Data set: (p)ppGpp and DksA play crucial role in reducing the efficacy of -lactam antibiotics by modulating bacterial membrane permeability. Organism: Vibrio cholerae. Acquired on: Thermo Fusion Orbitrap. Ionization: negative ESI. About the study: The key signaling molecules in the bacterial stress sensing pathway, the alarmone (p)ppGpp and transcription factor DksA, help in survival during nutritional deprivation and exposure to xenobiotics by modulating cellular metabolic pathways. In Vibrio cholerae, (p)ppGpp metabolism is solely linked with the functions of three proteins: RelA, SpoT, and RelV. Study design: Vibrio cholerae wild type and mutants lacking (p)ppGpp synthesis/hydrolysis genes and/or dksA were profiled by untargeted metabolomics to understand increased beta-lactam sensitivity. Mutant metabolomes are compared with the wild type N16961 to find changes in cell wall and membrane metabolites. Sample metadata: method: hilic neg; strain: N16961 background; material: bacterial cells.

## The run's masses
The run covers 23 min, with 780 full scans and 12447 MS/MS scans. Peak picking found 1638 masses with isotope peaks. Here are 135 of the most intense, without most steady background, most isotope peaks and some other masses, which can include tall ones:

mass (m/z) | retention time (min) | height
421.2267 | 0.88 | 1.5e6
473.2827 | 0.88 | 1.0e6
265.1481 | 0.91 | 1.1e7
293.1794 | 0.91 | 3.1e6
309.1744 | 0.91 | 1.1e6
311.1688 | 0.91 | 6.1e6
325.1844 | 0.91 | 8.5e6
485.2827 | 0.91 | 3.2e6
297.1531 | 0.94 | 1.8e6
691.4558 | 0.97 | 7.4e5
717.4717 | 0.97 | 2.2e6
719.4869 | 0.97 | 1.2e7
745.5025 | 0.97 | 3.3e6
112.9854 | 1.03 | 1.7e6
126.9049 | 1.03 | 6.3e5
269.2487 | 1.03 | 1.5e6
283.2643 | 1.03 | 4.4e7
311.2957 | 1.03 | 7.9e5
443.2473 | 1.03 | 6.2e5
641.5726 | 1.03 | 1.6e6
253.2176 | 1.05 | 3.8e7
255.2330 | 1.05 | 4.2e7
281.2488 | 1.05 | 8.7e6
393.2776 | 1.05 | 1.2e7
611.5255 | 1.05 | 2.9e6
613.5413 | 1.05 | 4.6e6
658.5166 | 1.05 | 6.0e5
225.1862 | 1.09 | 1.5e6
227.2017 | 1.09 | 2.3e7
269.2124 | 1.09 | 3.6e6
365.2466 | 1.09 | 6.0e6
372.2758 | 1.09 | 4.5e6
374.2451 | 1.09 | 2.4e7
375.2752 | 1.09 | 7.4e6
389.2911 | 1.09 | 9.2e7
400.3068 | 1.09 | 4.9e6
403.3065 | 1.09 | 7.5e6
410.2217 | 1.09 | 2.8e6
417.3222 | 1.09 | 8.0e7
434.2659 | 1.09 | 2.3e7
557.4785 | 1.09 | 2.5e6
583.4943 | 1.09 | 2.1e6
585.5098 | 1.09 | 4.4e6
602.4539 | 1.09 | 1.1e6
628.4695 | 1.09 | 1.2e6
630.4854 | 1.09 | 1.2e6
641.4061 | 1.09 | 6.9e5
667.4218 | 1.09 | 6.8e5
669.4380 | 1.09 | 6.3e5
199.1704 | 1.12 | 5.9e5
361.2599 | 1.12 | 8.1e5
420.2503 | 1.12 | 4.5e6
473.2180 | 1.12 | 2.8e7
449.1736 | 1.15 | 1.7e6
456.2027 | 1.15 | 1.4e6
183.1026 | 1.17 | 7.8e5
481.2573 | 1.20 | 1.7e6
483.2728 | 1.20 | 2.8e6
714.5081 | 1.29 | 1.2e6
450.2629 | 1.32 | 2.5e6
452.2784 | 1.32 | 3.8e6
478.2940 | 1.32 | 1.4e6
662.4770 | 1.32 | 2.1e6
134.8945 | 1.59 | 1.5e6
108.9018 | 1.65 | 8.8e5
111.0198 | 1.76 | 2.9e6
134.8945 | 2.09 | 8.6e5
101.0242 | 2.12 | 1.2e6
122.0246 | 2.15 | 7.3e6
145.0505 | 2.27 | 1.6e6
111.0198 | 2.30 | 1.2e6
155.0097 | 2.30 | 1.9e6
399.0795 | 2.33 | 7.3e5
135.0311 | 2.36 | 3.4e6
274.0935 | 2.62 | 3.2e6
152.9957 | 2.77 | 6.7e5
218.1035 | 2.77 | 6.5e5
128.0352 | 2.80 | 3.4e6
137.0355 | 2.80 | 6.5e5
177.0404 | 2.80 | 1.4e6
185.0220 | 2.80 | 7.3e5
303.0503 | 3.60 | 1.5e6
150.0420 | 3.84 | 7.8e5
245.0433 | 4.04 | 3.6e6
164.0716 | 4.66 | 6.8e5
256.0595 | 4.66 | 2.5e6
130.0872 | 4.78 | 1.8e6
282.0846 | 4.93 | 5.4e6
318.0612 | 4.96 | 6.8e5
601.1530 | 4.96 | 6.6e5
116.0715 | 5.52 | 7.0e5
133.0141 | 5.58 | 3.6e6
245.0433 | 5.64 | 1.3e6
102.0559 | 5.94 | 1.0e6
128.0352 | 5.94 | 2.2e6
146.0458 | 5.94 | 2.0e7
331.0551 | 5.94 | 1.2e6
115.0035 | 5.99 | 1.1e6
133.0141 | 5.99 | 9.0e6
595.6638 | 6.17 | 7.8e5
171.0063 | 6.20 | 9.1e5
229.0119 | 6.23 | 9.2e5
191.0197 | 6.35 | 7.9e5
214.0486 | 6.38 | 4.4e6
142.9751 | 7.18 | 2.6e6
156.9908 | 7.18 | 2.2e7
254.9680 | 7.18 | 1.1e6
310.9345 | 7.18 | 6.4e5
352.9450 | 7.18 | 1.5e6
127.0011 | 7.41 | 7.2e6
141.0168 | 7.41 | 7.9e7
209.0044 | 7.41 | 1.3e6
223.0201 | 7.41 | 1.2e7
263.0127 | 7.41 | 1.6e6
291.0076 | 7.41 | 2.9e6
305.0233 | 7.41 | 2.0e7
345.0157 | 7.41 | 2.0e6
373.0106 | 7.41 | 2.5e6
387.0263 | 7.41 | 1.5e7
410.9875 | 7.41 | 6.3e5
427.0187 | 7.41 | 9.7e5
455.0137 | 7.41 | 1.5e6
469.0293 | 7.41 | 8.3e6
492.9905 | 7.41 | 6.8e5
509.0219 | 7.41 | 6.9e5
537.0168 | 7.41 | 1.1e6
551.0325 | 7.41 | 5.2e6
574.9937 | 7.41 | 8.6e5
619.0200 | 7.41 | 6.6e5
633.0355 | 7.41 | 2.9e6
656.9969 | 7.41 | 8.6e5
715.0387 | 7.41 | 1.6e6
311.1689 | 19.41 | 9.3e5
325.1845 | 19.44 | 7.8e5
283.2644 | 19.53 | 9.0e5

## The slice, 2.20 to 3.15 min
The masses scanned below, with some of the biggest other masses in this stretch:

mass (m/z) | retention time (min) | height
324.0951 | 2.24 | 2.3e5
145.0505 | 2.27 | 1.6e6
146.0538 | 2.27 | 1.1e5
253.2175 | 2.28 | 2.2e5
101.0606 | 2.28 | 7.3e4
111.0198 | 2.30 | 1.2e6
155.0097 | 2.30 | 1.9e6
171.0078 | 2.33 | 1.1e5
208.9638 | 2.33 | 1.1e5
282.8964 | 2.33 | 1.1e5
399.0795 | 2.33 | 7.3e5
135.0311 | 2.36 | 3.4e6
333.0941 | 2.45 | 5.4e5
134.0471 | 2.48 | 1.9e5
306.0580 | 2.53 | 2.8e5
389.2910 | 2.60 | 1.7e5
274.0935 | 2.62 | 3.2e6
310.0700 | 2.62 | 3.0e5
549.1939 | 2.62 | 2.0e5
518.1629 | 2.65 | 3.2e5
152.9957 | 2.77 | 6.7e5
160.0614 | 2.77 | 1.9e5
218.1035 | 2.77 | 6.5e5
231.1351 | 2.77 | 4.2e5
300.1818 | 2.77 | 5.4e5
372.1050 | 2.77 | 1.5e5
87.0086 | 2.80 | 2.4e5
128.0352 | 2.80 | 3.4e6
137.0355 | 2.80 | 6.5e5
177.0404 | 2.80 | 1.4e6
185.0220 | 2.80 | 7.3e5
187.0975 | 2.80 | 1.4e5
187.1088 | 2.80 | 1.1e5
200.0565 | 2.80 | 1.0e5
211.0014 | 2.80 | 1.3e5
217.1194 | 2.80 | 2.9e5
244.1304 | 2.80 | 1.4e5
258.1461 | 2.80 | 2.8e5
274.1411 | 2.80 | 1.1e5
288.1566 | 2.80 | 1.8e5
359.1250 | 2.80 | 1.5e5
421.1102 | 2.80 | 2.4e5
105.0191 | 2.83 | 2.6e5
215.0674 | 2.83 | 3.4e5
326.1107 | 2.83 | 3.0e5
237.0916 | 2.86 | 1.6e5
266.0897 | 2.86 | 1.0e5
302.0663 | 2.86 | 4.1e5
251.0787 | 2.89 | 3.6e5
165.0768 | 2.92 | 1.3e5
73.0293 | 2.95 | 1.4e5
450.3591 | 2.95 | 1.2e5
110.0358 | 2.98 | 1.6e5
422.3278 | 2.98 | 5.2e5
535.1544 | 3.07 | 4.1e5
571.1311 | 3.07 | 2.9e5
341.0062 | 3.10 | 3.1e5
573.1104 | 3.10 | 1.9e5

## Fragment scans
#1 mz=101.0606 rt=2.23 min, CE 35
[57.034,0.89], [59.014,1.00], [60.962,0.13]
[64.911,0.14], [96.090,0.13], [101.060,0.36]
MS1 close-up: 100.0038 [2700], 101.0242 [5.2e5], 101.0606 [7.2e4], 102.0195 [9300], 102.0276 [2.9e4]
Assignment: Composition C5H9O2-; not identified further. (p = 0.94).
Assigned peaks: 57.034 = C3H5O- (loss of C2H4O); 59.014 = C2H3O2- (loss of C3H6); 101.060 = precursor

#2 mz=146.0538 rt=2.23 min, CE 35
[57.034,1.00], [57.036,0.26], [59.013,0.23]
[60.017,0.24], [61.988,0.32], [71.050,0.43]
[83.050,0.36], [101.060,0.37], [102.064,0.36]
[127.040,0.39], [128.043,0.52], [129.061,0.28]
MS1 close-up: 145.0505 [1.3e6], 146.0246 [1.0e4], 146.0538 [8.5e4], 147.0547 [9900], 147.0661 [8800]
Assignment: Ion formula probably C6H9O4-. The selected precursor is its M+1 isotope peak. (p = 0.62)

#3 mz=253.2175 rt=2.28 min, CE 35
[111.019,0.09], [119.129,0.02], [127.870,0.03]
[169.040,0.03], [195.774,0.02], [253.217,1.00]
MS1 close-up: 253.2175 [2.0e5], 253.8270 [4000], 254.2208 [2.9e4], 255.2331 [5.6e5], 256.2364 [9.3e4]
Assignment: Ion formula probably C16H29O2-.

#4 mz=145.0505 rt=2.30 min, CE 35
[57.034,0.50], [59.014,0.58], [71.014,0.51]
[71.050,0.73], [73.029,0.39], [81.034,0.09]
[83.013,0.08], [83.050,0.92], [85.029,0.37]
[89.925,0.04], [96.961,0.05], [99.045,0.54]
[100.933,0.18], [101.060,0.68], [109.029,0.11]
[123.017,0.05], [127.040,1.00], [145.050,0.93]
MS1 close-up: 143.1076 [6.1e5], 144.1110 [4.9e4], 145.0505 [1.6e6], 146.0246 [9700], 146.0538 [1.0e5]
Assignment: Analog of 3-Hydroxyglutaric acid (O=C(O)CC(O)CC(=O)O); mass difference -1.9793, +CH2 -O. Ion C6H9O4-, neutral C6H10O4. Treat the relationship as a lead only.
Assigned peaks: 57.034 = C3H5O- (loss of C3H4O3); 59.014 = C2H3O2- (loss of C4H6O2); 83.050 = C5H7O- (loss of CH2O3); 85.029 = C4H5O2- (loss of C2H4O2); 99.045 = C5H7O2- (loss of CH2O2); 101.060 = C5H9O2- (loss of CO2); 127.040 = C6H7O3- (loss of H2O); 145.050 = precursor

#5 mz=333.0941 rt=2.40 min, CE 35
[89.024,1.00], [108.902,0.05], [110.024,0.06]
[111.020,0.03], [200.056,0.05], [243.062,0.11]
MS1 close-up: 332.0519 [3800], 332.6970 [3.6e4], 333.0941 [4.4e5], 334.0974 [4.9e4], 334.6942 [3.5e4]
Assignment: Ion formula probably C12H17N2O9-. (p = 0.60).
Assigned peaks: 89.024 = C3H5O3-; 110.024 = C5H4NO2-; 200.056 = C8H10NO5- (loss of C4H7NO4); 243.062 = C9H11N2O6- (loss of C3H6O3)

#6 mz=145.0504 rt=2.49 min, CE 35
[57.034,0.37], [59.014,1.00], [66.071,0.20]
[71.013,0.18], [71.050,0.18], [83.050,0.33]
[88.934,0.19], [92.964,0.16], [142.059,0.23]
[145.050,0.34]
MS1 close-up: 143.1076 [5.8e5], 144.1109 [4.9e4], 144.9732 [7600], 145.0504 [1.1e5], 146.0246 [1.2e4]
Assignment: Composition C6H9O4-; not identified further. (p = 0.97).
Assigned peaks: 57.034 = C3H5O- (loss of C3H4O3); 59.014 = C2H3O2- (loss of C4H6O2); 71.013 = C3H3O2- (loss of C3H6O2); 71.050 = C4H7O- (loss of C2H2O3); 83.050 = C5H7O- (loss of CH2O3); 145.050 = precursor

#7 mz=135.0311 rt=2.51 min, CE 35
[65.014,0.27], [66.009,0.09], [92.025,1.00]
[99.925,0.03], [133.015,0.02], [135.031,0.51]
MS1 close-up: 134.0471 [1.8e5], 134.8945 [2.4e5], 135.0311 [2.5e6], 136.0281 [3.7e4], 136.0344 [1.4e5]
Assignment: Composition C5H3N4O-; not identified further. (p = 1.00).
Assigned peaks: 65.014 = C3HN2- (loss of C2H2N2O); 92.025 = C4H2N3- (loss of HNCO); 135.031 = precursor

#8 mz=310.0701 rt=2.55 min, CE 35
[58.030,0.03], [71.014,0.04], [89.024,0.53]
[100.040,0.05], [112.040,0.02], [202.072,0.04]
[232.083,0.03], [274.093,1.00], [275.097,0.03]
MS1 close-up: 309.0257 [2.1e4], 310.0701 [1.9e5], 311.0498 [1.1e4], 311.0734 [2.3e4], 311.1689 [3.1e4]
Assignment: Likely formula C11H17NO7 ([M+Cl]-, ion C11H17ClNO7-). (p = 0.90).
Assigned peaks: 71.014 = C3H3O2-; 89.024 = C3H5O3-; 100.040 = C4H6NO2-; 274.093 = C11H16NO7- (loss of HCl)
Candidates for C11H17NO7 [M+Cl]-, with the chance of each: CC(O)=NC1C2OCC(O2)C(O)C1OC(C)C(=O)O: 0.48; CC(=O)NC1C2COC(O2)C(O)C1OC(C)C(=O)O: 0.03; none of these: 0.49

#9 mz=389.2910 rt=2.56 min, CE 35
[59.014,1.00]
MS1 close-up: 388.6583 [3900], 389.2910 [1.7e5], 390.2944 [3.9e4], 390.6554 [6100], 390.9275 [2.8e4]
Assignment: Composition C21H41O6-; not identified further. (p = 0.98).
Assigned peaks: 59.014 = C2H3O2-

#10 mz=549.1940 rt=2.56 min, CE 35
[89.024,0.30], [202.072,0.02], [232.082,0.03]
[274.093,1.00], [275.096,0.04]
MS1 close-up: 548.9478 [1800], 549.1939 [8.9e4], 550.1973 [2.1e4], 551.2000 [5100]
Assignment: Comes out with scan 8, and together they fit one molecule, C11H17NO7, as [M+Cl]- there and [2M-H]- here. So this ion is probably C22H33N2O14-.
Assigned peaks: 89.024 = C3H5O3-; 274.093 = C11H16NO7-

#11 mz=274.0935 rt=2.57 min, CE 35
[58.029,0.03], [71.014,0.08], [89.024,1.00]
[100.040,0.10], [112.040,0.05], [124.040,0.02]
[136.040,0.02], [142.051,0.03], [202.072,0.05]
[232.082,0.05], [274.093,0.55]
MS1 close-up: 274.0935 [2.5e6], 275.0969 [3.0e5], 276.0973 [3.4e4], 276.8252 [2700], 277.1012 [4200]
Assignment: Appears at about the same time as scan 8, and the two masses fit one molecule, C11H17NO7, as [M+Cl]- there and [M-H]- here. The ion is then C11H16NO7-.
Assigned peaks: 71.014 = C3H3O2-; 89.024 = C3H5O3- (loss of C8H11NO4); 100.040 = C4H6NO2- (loss of C7H10O5); 112.040 = C5H6NO2- (loss of C6H10O5); 202.072 = C8H12NO5- (loss of C3H4O2); 232.082 = C9H14NO6- (loss of C2H2O); 274.093 = precursor

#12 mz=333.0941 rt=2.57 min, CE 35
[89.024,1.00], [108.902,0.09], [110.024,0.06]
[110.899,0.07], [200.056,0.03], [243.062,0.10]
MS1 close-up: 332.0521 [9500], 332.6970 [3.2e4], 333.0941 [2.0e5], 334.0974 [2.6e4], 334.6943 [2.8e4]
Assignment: Ion formula probably C12H17N2O9-. (p = 0.60).
Assigned peaks: 89.024 = C3H5O3-; 110.024 = C5H4NO2-; 243.062 = C9H11N2O6- (loss of C3H6O3)

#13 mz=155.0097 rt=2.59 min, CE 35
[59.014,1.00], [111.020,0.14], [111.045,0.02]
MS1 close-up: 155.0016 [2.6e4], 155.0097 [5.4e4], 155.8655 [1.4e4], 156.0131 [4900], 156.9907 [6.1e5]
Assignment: Ion formula probably C5H3N2O4-. (p = 0.69).
Assigned peaks: 59.014 = C2H3O2- (loss of C3N2O2); 111.020 = C4H3N2O2- (loss of CO2)
Candidates for C5H4N2O4 [M-H]-, with the chance of each: Orotic acid, O=C(O)c1cc(O)nc(O)n1: 0.15; none of these: 0.85

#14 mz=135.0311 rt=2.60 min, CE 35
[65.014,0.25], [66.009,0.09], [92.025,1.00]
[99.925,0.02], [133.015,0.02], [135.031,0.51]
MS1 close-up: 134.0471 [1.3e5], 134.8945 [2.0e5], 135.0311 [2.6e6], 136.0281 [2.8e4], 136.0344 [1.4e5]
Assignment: Composition C5H3N4O-; not identified further. (p = 1.00).
Assigned peaks: 65.014 = C3HN2- (loss of C2H2N2O); 92.025 = C4H2N3- (loss of HNCO); 135.031 = precursor

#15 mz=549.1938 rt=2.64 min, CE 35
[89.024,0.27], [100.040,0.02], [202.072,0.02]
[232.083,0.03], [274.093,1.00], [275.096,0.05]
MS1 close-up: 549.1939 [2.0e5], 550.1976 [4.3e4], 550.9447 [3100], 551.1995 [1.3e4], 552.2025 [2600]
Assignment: Elutes with scan 8, and together they fit one molecule, C11H17NO7, as [M+Cl]- there and [2M-H]- here. That would make the ion C22H33N2O14-.
Assigned peaks: 89.024 = C3H5O3-; 274.093 = C11H16NO7-

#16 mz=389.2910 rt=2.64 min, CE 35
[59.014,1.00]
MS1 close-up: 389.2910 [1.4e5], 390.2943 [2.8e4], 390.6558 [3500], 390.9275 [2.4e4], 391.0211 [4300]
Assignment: Composition C21H41O6-; not identified further. (p = 0.94).
Assigned peaks: 59.014 = C2H3O2-

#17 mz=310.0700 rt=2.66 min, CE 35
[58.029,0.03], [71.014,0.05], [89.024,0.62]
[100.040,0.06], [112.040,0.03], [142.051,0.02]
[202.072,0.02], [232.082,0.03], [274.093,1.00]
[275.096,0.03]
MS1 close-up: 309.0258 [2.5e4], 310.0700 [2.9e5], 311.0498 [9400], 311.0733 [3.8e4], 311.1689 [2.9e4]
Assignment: Likely formula C11H17NO7 ([M+Cl]-, ion C11H17ClNO7-). (p = 0.90).
Assigned peaks: 71.014 = C3H3O2-; 89.024 = C3H5O3-; 100.040 = C4H6NO2-; 274.093 = C11H16NO7- (loss of HCl)
Candidates for C11H17NO7 [M+Cl]-, with the chance of each: CC(O)=NC1C2OCC(O2)C(O)C1OC(C)C(=O)O: 0.48; CC(=O)NC1C2COC(O2)C(O)C1OC(C)C(=O)O: 0.03; none of these: 0.49

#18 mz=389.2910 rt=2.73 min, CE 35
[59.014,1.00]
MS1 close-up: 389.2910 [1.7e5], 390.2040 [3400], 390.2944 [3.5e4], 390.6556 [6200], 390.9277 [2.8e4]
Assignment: Composition C21H41O6-; not identified further. (p = 0.98).
Assigned peaks: 59.014 = C2H3O2-

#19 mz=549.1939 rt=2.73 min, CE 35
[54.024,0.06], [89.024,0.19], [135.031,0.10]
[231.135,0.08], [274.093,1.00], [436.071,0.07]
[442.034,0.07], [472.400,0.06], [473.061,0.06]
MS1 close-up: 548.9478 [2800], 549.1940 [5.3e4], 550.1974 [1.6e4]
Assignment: Elutes with scan 8, and the two masses fit one molecule, C11H17NO7, as [M+Cl]- there and [2M-H]- here. So this ion is probably C22H33N2O14-.
Assigned peaks: 89.024 = C3H5O3-; 231.135 = C10H19N2O4-; 274.093 = C11H16NO7-; 436.071 = C15H18NO14- (loss of C7H15N)

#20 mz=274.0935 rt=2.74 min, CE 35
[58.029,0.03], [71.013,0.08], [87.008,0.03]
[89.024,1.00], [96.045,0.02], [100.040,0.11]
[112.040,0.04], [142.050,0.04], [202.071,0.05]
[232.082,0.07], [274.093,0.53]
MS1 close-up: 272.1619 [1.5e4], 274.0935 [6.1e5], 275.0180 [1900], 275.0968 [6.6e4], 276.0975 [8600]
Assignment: Elutes with scan 8, and the two masses fit one molecule, C11H17NO7, as [M+Cl]- there and [M-H]- here. That would make the ion C11H16NO7-.
Assigned peaks: 71.013 = C3H3O2-; 89.024 = C3H5O3- (loss of C8H11NO4); 100.040 = C4H6NO2- (loss of C7H10O5); 112.040 = C5H6NO2- (loss of C6H10O5); 202.071 = C8H12NO5- (loss of C3H4O2); 232.082 = C9H14NO6- (loss of C2H2O); 274.093 = precursor

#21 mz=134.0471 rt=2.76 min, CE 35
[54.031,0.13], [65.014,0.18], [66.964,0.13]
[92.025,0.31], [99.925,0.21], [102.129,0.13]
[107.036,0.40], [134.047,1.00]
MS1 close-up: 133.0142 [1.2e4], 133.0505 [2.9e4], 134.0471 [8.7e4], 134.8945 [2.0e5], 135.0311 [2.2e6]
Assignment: Composition C5H4N5-; not identified further. (p = 1.00).
Assigned peaks: 65.014 = C3HN2- (loss of C2H3N3); 92.025 = C4H2N3- (loss of CH2N2); 107.036 = C4H3N4- (loss of HCN); 134.047 = precursor

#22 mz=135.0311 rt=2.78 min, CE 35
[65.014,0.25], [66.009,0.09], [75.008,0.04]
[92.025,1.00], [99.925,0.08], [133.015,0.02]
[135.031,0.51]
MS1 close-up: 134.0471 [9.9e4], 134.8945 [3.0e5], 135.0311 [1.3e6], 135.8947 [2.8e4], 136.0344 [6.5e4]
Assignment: Likely formula C5H4N4O ([M-H]-, ion C5H3N4O-). (p = 1.00).
Assigned peaks: 65.014 = C3HN2- (loss of C2H2N2O); 92.025 = C4H2N3- (loss of HNCO); 135.031 = precursor
Candidates for C5H4N4O [M-H]-, with the chance of each: Hypoxanthine, Oc1ncnc2nc[nH]c12: 0.26; Allopurinol, Oc1ncnc2n[nH]cc12: 0.16; 2-Hydroxypurine, O=c1ncc2[nH]cnc2[nH]1: 0.05; none of these: 0.53

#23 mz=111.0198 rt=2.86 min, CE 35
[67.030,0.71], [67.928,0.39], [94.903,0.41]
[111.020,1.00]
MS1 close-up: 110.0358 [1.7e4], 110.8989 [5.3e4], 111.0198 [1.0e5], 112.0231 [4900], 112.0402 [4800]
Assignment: Composition C4H3N2O2-; not identified further. A better scan would help confirm this.

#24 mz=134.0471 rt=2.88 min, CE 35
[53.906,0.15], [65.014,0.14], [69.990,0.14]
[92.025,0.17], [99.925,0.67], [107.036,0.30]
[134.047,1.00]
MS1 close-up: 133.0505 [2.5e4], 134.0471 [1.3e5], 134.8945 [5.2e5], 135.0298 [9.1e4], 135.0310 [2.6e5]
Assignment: Composition C5H4N5-; not identified further. A better scan would help confirm this.

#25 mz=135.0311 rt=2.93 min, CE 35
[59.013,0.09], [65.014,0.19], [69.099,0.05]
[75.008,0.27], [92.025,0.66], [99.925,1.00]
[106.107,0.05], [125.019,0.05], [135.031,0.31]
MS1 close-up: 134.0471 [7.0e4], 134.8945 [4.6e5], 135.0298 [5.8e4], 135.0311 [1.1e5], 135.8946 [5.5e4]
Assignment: Composition C5H3N4O-; not identified further. A better scan would help confirm this. The spectrum may be mixed.

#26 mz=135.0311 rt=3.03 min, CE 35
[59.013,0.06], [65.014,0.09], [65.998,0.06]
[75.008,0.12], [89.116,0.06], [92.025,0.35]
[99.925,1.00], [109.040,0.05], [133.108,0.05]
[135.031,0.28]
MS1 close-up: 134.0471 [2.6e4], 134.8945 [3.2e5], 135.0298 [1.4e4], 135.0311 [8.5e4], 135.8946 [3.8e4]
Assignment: Ion formula probably C5H3N4O-. A better scan would help confirm this. The spectrum may be mixed.

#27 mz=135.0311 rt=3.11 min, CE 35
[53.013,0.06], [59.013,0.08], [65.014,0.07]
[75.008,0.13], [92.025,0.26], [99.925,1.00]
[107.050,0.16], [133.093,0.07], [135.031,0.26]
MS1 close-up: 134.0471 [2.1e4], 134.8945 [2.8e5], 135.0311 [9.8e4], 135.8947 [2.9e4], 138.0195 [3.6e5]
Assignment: Composition C5H3N4O-; not identified further. A better scan would help confirm this. The spectrum may be mixed.

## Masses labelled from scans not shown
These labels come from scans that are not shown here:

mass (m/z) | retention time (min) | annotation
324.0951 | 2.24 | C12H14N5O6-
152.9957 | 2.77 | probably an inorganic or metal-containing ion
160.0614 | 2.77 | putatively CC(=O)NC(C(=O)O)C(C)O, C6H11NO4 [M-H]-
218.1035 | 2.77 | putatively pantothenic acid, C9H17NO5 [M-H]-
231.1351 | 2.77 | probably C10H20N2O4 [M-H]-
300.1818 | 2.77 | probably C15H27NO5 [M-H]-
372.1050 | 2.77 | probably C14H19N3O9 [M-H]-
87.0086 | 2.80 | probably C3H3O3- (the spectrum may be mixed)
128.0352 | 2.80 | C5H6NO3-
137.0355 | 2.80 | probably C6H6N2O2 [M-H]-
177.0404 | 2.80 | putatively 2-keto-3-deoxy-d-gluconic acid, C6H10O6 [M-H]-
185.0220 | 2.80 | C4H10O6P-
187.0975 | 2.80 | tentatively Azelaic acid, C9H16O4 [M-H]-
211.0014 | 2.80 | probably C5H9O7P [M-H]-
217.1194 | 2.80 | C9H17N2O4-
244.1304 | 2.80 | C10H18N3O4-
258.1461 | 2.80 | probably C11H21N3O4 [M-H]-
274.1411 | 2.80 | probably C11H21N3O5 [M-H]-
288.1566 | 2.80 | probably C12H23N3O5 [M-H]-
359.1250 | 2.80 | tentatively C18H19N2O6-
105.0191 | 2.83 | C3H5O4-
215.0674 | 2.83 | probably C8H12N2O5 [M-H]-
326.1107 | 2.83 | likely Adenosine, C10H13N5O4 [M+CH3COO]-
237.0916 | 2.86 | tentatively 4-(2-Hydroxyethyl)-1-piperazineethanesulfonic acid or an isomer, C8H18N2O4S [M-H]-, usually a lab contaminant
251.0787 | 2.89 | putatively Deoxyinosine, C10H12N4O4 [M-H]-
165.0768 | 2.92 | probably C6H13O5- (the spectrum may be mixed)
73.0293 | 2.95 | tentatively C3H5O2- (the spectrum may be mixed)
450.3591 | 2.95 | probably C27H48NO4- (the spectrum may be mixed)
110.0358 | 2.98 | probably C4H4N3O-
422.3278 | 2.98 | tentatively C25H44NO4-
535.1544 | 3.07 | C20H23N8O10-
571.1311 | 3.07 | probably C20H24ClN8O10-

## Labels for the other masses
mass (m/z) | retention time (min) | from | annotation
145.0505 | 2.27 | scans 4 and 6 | C6H9O4-
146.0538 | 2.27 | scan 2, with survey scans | probably an isotope peak of 145.0505
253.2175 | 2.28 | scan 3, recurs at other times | tentatively C16H29O2- (perhaps background, or a peak's tail)
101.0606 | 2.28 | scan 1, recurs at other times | C5H9O2- (perhaps background, or a peak's tail)
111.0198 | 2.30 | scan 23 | probably C4H3N2O2-
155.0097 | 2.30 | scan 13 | tentatively C5H3N2O4-
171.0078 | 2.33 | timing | probably [M+Cl]- of the molecule that gives 135.0311 (C5H4N4O)
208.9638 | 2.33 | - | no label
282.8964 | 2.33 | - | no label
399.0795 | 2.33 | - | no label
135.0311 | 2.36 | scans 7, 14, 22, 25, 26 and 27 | probably C5H4N4O [M-H]-
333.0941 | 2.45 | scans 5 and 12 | tentatively C12H17N2O9-
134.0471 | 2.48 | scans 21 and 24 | C5H4N5-
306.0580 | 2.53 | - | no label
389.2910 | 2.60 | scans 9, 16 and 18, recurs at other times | C21H41O6- (perhaps background, or a peak's tail)
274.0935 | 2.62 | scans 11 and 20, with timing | probably [M-H]- of the molecule that gives 310.0700 (C11H17NO7)
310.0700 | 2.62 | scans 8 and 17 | probably C11H17NO7 [M+Cl]-
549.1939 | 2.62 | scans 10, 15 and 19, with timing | probably [2M-H]- of the molecule that gives 310.0700 (C11H17NO7)
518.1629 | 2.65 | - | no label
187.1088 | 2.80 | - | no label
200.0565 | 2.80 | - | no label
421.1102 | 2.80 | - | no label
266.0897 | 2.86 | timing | probably [M-H]- of the molecule that gives 326.1107 (likely Adenosine)
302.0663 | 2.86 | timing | probably [M+Cl]- of the molecule that gives 326.1107 (likely Adenosine)
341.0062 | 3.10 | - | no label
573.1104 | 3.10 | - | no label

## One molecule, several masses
- At 2.36 min, 2 masses probably come from one molecule, C5H4N4O: 135.0311 [M-H]- and 171.0078 [M+Cl]-.
- At 2.62 min, 3 masses probably come from one molecule, C11H17NO7: 310.0700 [M+Cl]-, 274.0935 [M-H]- and 549.1939 [2M-H]-.
- At 2.83 min, 3 masses probably come from one molecule, likely Adenosine (C10H13N5O4): 326.1107 [M+CH3COO]-, 266.0897 [M-H]- and 302.0663 [M+Cl]-.